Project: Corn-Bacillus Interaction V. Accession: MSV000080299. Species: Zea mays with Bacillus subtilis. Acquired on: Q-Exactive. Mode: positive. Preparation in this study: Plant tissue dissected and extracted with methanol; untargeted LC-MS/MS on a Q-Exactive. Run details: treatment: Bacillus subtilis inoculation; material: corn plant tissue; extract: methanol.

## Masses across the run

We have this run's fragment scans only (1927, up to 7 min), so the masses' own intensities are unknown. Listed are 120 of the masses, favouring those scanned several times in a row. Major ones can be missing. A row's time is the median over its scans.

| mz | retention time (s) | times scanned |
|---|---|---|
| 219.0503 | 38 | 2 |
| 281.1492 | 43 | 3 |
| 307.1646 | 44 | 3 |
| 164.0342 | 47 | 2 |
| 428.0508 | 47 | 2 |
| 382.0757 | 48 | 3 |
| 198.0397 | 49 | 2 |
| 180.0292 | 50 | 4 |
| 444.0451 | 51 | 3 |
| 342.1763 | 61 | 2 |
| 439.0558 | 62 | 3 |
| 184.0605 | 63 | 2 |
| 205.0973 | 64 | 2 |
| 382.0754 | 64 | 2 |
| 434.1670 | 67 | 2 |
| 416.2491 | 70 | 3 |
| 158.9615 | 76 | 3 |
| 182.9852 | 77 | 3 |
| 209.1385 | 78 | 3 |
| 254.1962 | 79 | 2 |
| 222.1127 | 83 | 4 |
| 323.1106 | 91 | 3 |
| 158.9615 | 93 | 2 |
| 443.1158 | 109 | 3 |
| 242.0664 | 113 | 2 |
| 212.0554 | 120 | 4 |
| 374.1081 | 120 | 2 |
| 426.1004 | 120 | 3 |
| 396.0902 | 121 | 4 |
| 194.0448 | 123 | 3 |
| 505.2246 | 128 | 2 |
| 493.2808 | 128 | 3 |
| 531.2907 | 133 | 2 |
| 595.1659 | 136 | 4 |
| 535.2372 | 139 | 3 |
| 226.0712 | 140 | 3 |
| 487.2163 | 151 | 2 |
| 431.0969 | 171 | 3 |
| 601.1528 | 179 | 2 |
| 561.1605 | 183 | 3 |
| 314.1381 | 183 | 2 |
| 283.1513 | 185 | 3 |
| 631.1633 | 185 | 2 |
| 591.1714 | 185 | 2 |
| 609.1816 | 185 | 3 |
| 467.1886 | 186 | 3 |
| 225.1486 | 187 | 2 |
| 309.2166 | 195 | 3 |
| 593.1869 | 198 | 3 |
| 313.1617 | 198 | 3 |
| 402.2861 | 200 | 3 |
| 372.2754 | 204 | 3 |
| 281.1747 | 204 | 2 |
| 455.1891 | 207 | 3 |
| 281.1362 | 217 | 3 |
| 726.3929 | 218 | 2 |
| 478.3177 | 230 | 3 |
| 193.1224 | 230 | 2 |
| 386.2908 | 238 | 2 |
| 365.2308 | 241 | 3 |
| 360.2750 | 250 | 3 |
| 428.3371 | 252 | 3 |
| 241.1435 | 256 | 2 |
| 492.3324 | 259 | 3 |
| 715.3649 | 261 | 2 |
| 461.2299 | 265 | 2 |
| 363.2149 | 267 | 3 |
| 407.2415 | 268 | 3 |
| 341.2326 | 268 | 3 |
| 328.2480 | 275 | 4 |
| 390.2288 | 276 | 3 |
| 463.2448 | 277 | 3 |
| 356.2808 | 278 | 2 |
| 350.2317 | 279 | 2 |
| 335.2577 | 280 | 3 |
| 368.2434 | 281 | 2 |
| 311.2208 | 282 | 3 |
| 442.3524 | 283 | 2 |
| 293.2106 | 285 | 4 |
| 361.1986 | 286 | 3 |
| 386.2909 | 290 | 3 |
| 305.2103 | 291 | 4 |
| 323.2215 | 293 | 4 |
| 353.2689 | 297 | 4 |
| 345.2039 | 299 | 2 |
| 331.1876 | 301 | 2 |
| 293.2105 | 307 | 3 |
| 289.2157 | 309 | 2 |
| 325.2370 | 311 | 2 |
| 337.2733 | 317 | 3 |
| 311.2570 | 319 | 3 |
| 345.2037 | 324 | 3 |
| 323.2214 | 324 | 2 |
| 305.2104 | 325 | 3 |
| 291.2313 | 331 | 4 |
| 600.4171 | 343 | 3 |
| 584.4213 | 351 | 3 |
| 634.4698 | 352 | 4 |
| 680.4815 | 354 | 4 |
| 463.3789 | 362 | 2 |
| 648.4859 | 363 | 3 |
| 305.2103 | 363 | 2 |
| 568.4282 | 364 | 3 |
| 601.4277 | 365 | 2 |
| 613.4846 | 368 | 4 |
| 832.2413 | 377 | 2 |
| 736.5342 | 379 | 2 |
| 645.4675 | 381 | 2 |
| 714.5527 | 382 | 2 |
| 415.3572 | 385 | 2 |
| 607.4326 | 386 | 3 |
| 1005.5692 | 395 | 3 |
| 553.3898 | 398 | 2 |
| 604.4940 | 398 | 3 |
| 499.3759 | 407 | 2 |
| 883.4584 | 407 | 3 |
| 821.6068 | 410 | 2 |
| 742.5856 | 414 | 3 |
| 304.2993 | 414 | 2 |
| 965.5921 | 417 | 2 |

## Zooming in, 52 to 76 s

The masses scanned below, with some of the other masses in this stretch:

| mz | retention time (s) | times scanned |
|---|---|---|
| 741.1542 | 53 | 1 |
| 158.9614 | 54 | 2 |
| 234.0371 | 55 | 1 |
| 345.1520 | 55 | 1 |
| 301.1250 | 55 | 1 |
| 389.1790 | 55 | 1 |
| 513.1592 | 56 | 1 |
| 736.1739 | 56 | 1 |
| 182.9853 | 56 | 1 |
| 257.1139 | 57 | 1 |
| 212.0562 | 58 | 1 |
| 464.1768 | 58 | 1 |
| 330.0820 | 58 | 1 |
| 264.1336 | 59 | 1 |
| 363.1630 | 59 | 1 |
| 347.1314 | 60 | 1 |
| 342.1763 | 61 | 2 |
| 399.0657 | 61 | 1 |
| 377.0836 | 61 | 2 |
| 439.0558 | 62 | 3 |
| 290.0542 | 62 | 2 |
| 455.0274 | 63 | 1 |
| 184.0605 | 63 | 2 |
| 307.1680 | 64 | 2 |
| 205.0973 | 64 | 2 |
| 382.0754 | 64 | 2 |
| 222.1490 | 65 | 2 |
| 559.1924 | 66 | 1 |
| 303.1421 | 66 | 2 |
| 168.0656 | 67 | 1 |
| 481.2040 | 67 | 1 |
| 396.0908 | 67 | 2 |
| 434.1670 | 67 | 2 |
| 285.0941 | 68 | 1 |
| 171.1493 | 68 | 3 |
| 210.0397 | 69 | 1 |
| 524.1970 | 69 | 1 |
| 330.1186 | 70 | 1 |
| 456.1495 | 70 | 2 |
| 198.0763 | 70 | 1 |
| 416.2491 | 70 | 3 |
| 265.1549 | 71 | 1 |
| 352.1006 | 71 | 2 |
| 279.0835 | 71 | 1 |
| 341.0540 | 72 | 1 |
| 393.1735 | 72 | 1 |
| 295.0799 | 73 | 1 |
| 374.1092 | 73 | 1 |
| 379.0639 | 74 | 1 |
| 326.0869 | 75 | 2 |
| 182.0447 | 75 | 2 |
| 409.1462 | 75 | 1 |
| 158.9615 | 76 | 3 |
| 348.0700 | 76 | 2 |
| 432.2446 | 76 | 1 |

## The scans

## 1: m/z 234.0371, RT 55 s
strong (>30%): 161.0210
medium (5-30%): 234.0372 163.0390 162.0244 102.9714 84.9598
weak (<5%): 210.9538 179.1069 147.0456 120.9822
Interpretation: [M+Na]+ of C9H9NO5, probably DIMBOA, COc1ccc2c(c1)OC(O)C(=O)N2O. (p = 0.73). Likely class: Benzoxazines. Another ion of the same compound would help confirm this.
Peak assignments:
  161.0210 C7H6NaO3+ (C2H3NO2 lost)
  163.0390 C9H7O3+ (H2NNaO2 lost)
  234.0372 precursor

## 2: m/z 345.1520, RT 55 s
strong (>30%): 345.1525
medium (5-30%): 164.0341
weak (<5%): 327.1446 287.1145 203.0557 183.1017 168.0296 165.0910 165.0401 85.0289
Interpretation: Ion formula probably C14H26NaO8+.

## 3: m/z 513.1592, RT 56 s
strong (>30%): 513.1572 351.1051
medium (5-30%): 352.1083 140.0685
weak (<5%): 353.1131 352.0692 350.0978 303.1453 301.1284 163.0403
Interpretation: C21H30NaO13+; most likely C21H30O13 as [M+Na]+. No structure assigned. (p = 0.97).
Peak assignments:
  303.1453 C14H23O7+
  351.1051 C15H20NaO8+
  513.1572 precursor

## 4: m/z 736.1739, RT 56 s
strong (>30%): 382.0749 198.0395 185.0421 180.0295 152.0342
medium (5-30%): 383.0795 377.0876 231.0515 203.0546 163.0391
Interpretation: Ranked ion formulas (unconfirmed): C23H39NNaO24+, score 0.15.

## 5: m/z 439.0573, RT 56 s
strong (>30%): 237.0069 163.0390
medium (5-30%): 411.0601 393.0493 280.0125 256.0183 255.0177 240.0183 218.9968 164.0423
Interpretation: Reads as calcium adduct ion (CaC17H19O11+). This scan alone may not settle the call. (p = 0.61)

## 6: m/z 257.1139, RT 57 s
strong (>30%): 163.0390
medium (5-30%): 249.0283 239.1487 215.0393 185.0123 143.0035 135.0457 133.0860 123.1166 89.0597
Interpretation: Ion formula probably C11H17N2O5+. (p = 0.76).
Peak assignments:
  89.0597 C4H9O2+
  123.1166 C9H15+
  163.0390 C9H7O3+

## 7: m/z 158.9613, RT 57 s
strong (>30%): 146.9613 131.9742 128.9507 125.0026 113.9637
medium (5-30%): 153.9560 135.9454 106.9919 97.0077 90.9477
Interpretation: Likely salt cluster ion. (p = 0.80)

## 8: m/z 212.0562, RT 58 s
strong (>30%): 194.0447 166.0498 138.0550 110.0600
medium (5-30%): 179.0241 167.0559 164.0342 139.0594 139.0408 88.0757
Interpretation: Elutes with scan 1, and the two masses fit one molecule, C9H9NO5, as [M+Na]+ there and [M+H]+ here. [M+H]+ of C9H9NO5, probably DIMBOA, COc1ccc2c(c1)OC(O)C(=O)N2O. (p = 0.76). Likely class: Benzoxazines.
Structure candidates for C9H9NO5 [M+H]+, most likely first:
  DIMBOA, COc1ccc2c(c1)OC(O)C(=O)N2O (76%)
  something else (24%)
Peak assignments:
  110.0600 C6H8NO+
  138.0550 C7H8NO2+ (C2H2O3 lost)
  164.0342 C8H6NO3+ (CH4O2 lost)
  166.0498 C8H8NO3+ (CH2O2 lost)
  194.0447 C9H8NO4+ (H2O lost)

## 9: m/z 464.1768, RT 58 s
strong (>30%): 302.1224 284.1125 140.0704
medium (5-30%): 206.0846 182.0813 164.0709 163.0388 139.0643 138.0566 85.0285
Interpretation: C19H30NO12+; most likely C19H29NO12 as [M+H]+. No structure assigned. (p = 0.98).
Peak assignments:
  85.0285 C4H5O2+
  140.0704 C7H10NO2+
  163.0388 C9H7O3+
  164.0709 C9H10NO2+
  182.0813 C9H12NO3+
  284.1125 C13H18NO6+
  302.1224 C13H20NO7+

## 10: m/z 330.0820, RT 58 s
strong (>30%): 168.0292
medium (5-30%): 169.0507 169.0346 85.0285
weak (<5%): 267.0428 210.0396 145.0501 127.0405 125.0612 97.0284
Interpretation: Ion formula probably C13H16NO9+. (p = 0.65).
Peak assignments:
  85.0285 C4H5O2+
  97.0284 C5H5O2+
  168.0292 C7H6NO4+
  210.0396 C9H8NO5+

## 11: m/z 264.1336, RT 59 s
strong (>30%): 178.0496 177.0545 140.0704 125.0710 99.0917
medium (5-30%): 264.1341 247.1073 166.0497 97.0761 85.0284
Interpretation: C13H18N3O3+; most likely C13H17N3O3 as [M+H]+. No structure assigned. (p = 0.83).
Peak assignments:
  85.0284 C4H5O2+
  97.0761 C5H9N2+
  99.0917 C5H11N2+
  125.0710 C6H9N2O+
  140.0704 C7H10NO2+
  166.0497 C8H8NO3+ (C5H10N2 lost)
  177.0545 C10H9O3+ (C3H9N3 lost)
  178.0496 C9H8NO3+ (C4H10N2 lost)
  247.1073 C13H15N2O3+ (NH3 lost)
  264.1341 precursor

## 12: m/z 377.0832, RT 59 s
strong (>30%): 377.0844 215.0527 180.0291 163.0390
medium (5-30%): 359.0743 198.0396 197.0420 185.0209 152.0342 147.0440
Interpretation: Ion formula probably C16H18NaO9+. (p = 0.83).
Peak assignments:
  147.0440 C9H7O2+
  163.0390 C9H7O3+
  185.0209 C9H6NaO3+
  197.0420 C7H10NaO5+
  215.0527 C7H12NaO6+
  359.0743 C16H16NaO8+ (H2O lost)
  377.0844 precursor

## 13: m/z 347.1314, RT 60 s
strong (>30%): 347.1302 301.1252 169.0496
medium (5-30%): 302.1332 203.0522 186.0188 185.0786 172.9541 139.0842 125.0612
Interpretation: C13H24NaO9+; most likely C13H24O9 as [M+Na]+. No structure assigned. This scan alone may not settle the call. (p = 0.92).
Peak assignments:
  169.0496 C8H9O4+
  185.0786 C7H14NaO4+
  203.0522 C6H12NaO6+
  301.1252 C12H22NaO7+ (CH2O2 lost)
  347.1302 precursor

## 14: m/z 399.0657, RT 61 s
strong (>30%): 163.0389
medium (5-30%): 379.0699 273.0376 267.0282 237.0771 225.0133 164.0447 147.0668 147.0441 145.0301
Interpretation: No confident match or formula.

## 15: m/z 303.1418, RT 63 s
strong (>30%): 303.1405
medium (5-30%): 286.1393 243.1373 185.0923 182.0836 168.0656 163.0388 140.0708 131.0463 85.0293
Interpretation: By mass alone: 140.0708 C7H10NO2+, 85.0293 C4H5O2+.

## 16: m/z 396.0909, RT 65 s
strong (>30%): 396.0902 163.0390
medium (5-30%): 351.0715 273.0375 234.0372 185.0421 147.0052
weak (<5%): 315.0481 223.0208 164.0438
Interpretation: Ion formula probably C15H19NNaO10+. This scan alone may not settle the call. (p = 0.72).
Structure candidates for C15H19NO10 [M+Na]+, most likely first:
  COC(=O)CC(C=CC(=O)O)=C(C#N)OC1OC(CO)C(O)C(O)C1O (18%)
  DIMBOA + O-Hex, COc1ccc2c(c1)OC(OC1OC(CO)C(O)C(O)C1O)C(=O)N2O (10%)
  something else (72%)
Peak assignments:
  147.0052 C6H4NaO3+
  163.0390 C9H7O3+
  185.0421 C6H10NaO5+
  223.0208 C8H8NaO6+
  234.0372 C9H9NNaO5+
  273.0375 C12H10NaO6+
  396.0902 precursor

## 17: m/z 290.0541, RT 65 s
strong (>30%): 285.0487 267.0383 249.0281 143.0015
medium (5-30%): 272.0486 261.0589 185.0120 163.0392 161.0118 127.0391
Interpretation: Reads as calcium adduct ion (CaC10H15N2O4Na+). (p = 0.55)

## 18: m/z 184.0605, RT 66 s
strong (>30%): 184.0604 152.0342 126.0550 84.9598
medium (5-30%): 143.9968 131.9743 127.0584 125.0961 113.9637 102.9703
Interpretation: C8H10NO4+; most likely C8H9NO4 as [M+H]+. No structure assigned. (p = 0.86).
Peak assignments:
  126.0550 C6H8NO2+ (C2H2O2 lost)
  152.0342 C7H6NO3+ (CH4O lost)
  184.0604 precursor

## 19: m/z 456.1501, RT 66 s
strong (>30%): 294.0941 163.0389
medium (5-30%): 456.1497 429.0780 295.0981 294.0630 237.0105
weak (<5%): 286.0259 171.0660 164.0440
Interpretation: C18H27NNaO11+; most likely C18H27NO11 as [M+Na]+. No structure assigned. Another ion of the same compound would help confirm this. (p = 0.72).
Peak assignments:
  163.0389 C9H7O3+
  294.0941 C12H17NNaO6+
  456.1497 precursor

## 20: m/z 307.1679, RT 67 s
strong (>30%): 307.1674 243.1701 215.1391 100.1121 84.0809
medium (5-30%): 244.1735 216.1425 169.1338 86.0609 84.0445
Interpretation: Ranked ion formulas (unconfirmed): C13H27N2O4S+, score 0.78. Top candidate: [M+H]+ of C13H26N2O4S. If C13H27N2O4S+: assigned ions: 243.1701 C12H23N2O3+, 215.1391 C10H19N2O3+, 169.1338 C9H17N2O+, 100.1121 C6H14N+, 86.0609 C4H8NO+, 84.0809 C5H10N+, 84.0445 C4H6NO+.

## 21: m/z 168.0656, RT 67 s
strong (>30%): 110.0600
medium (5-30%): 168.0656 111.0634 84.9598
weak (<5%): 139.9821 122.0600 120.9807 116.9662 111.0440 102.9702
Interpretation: C8H10NO3+; most likely C8H9NO3 as [M+H]+. No structure assigned. (p = 0.99).
Peak assignments:
  110.0600 C6H8NO+ (C2H2O2 lost)
  168.0656 precursor

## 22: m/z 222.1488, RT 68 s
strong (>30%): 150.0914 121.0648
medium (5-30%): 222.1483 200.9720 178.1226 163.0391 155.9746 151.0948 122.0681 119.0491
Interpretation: Composition C13H20NO2+; not identified further. (p = 1.00).
Peak assignments:
  119.0491 C8H7O+
  121.0648 C8H9O+
  150.0914 C9H12NO+ (C4H8O lost)
  178.1226 C11H16NO+ (C2H4O lost)
  222.1483 precursor

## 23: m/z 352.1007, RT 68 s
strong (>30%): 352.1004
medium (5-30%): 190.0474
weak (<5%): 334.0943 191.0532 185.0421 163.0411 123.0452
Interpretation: C14H19NNaO8+; most likely C14H19NO8 as [M+Na]+. No structure assigned. (p = 0.71).
Structure candidates for C14H19NO8 [M+Na]+, most likely first:
  Lithospermoside, N#CC=C1C=CC(O)C(O)C1OC1OC(CO)C(O)C(O)C1O (10%)
  something else (90%)
Peak assignments:
  185.0421 C6H10NaO5+
  190.0474 C8H9NNaO3+
  352.1004 precursor

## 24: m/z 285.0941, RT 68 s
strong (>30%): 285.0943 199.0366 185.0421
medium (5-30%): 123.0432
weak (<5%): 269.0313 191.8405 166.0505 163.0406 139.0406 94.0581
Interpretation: C11H18NaO7+; most likely C11H18O7 as [M+Na]+. No structure assigned. (p = 0.85).
Peak assignments:
  123.0432 C7H7O2+
  185.0421 C6H10NaO5+
  285.0943 precursor

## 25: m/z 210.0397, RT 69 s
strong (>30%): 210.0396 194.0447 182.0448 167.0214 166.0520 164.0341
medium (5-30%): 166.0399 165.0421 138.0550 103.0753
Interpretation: Ion formula probably C9H8NO5+.

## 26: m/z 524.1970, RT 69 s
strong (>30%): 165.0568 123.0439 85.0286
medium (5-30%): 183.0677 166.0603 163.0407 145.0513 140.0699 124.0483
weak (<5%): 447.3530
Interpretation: Composition C21H34NO14+; not identified further. (p = 1.00). Likely class: Organooxygen compounds.
Peak assignments:
  85.0286 C4H5O2+
  123.0439 C7H7O2+
  165.0568 C12H7N+•
  183.0677 C12H9NO+•

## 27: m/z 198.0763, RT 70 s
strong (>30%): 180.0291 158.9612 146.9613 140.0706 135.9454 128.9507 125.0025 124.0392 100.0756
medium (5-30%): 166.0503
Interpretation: Ion formula probably C9H12NO4+. This scan alone may not settle the call. Much of the strong signal is not assigned to this ion.

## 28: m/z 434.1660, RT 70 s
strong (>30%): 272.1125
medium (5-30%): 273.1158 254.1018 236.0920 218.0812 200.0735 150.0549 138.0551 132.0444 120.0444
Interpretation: Comes out with scan 19, and the two masses fit one molecule, C18H27NO11, as [M+Na]+ there and [M+H]+ here. The ion is then C18H28NO11+.
Structure candidates for C18H27NO11 [M+H]+, most likely first:
  O=C(O)c1ccccc1NCC(O)C(OC1OC(CO)C(O)C(O)C1O)C(O)CO (in silico) (11%)
  O=C(O)c1ccccc1NCC(O)C(O)C(O)COC1OC(CO)C(O)C(O)C1O (in silico) (6%)
  O=C(O)c1ccccc1NCC(O)C(O)C(CO)OC1OC(CO)C(O)C(O)C1O (in silico) (3%)
  something else (80%)
Peak assignments:
  120.0444 C7H6NO+
  132.0444 C8H6NO+
  138.0551 C7H8NO2+
  150.0549 C8H8NO2+
  218.0812 C12H12NO3+
  236.0920 C12H14NO4+
  254.1018 C12H16NO5+
  272.1125 C12H18NO6+

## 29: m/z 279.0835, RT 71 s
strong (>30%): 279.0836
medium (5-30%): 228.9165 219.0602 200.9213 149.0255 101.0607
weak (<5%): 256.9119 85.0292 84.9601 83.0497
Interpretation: Ion formula probably C12H16NaO6+. Another ion of the same compound would help confirm this.

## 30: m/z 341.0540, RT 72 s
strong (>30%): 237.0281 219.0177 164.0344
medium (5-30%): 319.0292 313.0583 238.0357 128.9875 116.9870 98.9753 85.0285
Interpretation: Precursor loses CO to 313.0583. By mass alone: 85.0285 C4H5O2+. Ranked ion formulas (unconfirmed): C12H13N4O6S+, score 0.13.

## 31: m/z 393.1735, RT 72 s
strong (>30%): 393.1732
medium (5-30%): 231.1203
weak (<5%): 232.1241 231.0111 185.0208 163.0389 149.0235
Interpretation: C15H30NaO10+; most likely C15H30O10 as [M+Na]+. No structure assigned. (p = 0.86).
Peak assignments:
  149.0235 C8H5O3+
  163.0389 C9H7O3+
  231.1203 C9H20NaO5+
  393.1732 precursor

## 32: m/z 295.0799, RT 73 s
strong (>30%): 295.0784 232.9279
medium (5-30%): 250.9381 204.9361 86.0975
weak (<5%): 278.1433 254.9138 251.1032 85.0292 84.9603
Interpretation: Likely inorganic or metal-containing ion. (p = 0.80)

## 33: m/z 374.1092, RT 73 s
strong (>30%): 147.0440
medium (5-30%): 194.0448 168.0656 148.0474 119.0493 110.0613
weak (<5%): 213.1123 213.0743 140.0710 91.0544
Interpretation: Tentatively DIMBOA + O-Hex, COc1ccc2c(c1)OC(OC1OC(CO)C(O)C(O)C1O)C(=O)N2O or a related isomer (C15H19NO10, [M+H]+). This scan alone may not settle the call. (p = 0.60).
Peak assignments:
  119.0493 C8H7O+
  147.0440 C9H7O2+
  168.0656 C8H10NO3+
  194.0448 C9H8NO4+

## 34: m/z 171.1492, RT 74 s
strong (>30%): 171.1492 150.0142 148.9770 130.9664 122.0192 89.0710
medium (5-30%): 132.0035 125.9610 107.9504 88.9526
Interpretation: Ion formula probably C9H19N2O+. This scan alone may not settle the call. Much of the strong signal is not assigned to this ion.

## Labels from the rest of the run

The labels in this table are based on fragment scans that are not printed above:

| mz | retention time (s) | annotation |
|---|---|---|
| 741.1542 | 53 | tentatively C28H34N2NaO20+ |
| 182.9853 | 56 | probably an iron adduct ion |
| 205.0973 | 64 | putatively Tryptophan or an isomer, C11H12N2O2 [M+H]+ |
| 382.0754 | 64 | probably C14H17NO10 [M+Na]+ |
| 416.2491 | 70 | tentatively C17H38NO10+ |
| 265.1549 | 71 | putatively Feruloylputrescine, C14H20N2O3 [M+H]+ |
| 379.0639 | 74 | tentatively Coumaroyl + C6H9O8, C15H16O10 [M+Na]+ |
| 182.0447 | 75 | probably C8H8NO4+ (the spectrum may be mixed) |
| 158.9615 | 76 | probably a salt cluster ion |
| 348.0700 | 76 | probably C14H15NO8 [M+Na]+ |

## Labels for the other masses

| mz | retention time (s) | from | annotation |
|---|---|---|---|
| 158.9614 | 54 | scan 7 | probably a salt cluster ion |
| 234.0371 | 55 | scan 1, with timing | probably [M+Na]+ of the molecule that gives 212.0562 (likely DIMBOA) |
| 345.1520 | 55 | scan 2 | tentatively C14H26NaO8+ |
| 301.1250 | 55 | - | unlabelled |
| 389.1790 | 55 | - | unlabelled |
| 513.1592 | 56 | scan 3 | probably C21H30O13 [M+Na]+ |
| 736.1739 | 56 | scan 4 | unlabelled |
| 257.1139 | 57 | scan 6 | tentatively C11H17N2O5+ |
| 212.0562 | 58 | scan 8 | likely DIMBOA, C9H9NO5 [M+H]+ |
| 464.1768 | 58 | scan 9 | probably C19H29NO12 [M+H]+ |
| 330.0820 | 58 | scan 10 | tentatively C13H16NO9+ |
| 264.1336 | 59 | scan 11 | probably C13H17N3O3 [M+H]+ |
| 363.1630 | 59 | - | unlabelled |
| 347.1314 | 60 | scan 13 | probably C13H24O9 [M+Na]+ |
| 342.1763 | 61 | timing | probably [M+NH4]+ of the molecule that gives 347.1314 (C13H24O9) |
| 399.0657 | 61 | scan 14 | unlabelled |
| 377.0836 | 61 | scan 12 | tentatively C16H18NaO9+ |
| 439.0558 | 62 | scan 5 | probably a calcium adduct ion |
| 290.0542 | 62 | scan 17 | probably a calcium adduct ion |
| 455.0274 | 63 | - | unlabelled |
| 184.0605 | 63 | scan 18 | probably C8H9NO4 [M+H]+ |
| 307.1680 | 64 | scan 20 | unlabelled |
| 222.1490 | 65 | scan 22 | C13H20NO2+ |
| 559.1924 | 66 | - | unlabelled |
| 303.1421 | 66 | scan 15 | unlabelled |
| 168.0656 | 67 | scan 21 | probably C8H9NO3 [M+H]+ |
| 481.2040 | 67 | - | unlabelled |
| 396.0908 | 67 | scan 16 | tentatively C15H19NNaO10+ |
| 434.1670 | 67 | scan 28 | probably C18H27NO11 [M+H]+ |
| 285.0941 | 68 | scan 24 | probably C11H18O7 [M+Na]+ |
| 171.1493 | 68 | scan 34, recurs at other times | tentatively C9H19N2O+ (the spectrum may be mixed) (perhaps background, or a peak's tail) |
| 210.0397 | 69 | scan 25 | tentatively C9H8NO5+ |
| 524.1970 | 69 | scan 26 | C21H34NO14+ |
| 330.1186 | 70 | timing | probably [M+H]+ of the molecule that gives 352.1006 (C14H19NO8) |
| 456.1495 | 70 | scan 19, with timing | probably [M+Na]+ of the molecule that gives 434.1670 (C18H27NO11) |
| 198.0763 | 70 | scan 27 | tentatively C9H12NO4+ (the spectrum may be mixed) |
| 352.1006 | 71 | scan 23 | probably C14H19NO8 [M+Na]+ |
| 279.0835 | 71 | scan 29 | tentatively C12H16NaO6+ |
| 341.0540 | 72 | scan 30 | unlabelled |
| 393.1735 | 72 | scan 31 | probably C15H30O10 [M+Na]+ |
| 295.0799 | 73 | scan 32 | probably an inorganic or metal-containing ion |
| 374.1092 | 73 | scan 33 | tentatively DIMBOA + O-Hex or an isomer, C15H19NO10 [M+H]+ |
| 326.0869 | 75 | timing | probably [M+H]+ of the molecule that gives 348.0700 (C14H15NO8) |
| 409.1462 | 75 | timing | probably [M+K]+ of the molecule that gives 393.1735 (C15H30O10) |
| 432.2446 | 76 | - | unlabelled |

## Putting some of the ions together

- At 58 s, 2 masses probably come from one molecule, likely DIMBOA (C9H9NO5): 212.0562 [M+H]+ and 234.0371 [M+Na]+.
- At 60 s, 2 masses probably come from one molecule, C13H24O9: 347.1314 [M+Na]+ and 342.1763 [M+NH4]+.
- At 67 s, 2 masses probably come from one molecule, C18H27NO11: 434.1670 [M+H]+ and 456.1495 [M+Na]+.
- At 71 s, 2 masses probably come from one molecule, C14H19NO8: 352.1006 [M+Na]+ and 330.1186 [M+H]+.
- At 72 s, 2 masses probably come from one molecule, C15H30O10: 393.1735 [M+Na]+ and 409.1462 [M+K]+.
- At 76 s, 2 masses probably come from one molecule, C14H15NO8: 348.0700 [M+Na]+ and 326.0869 [M+H]+.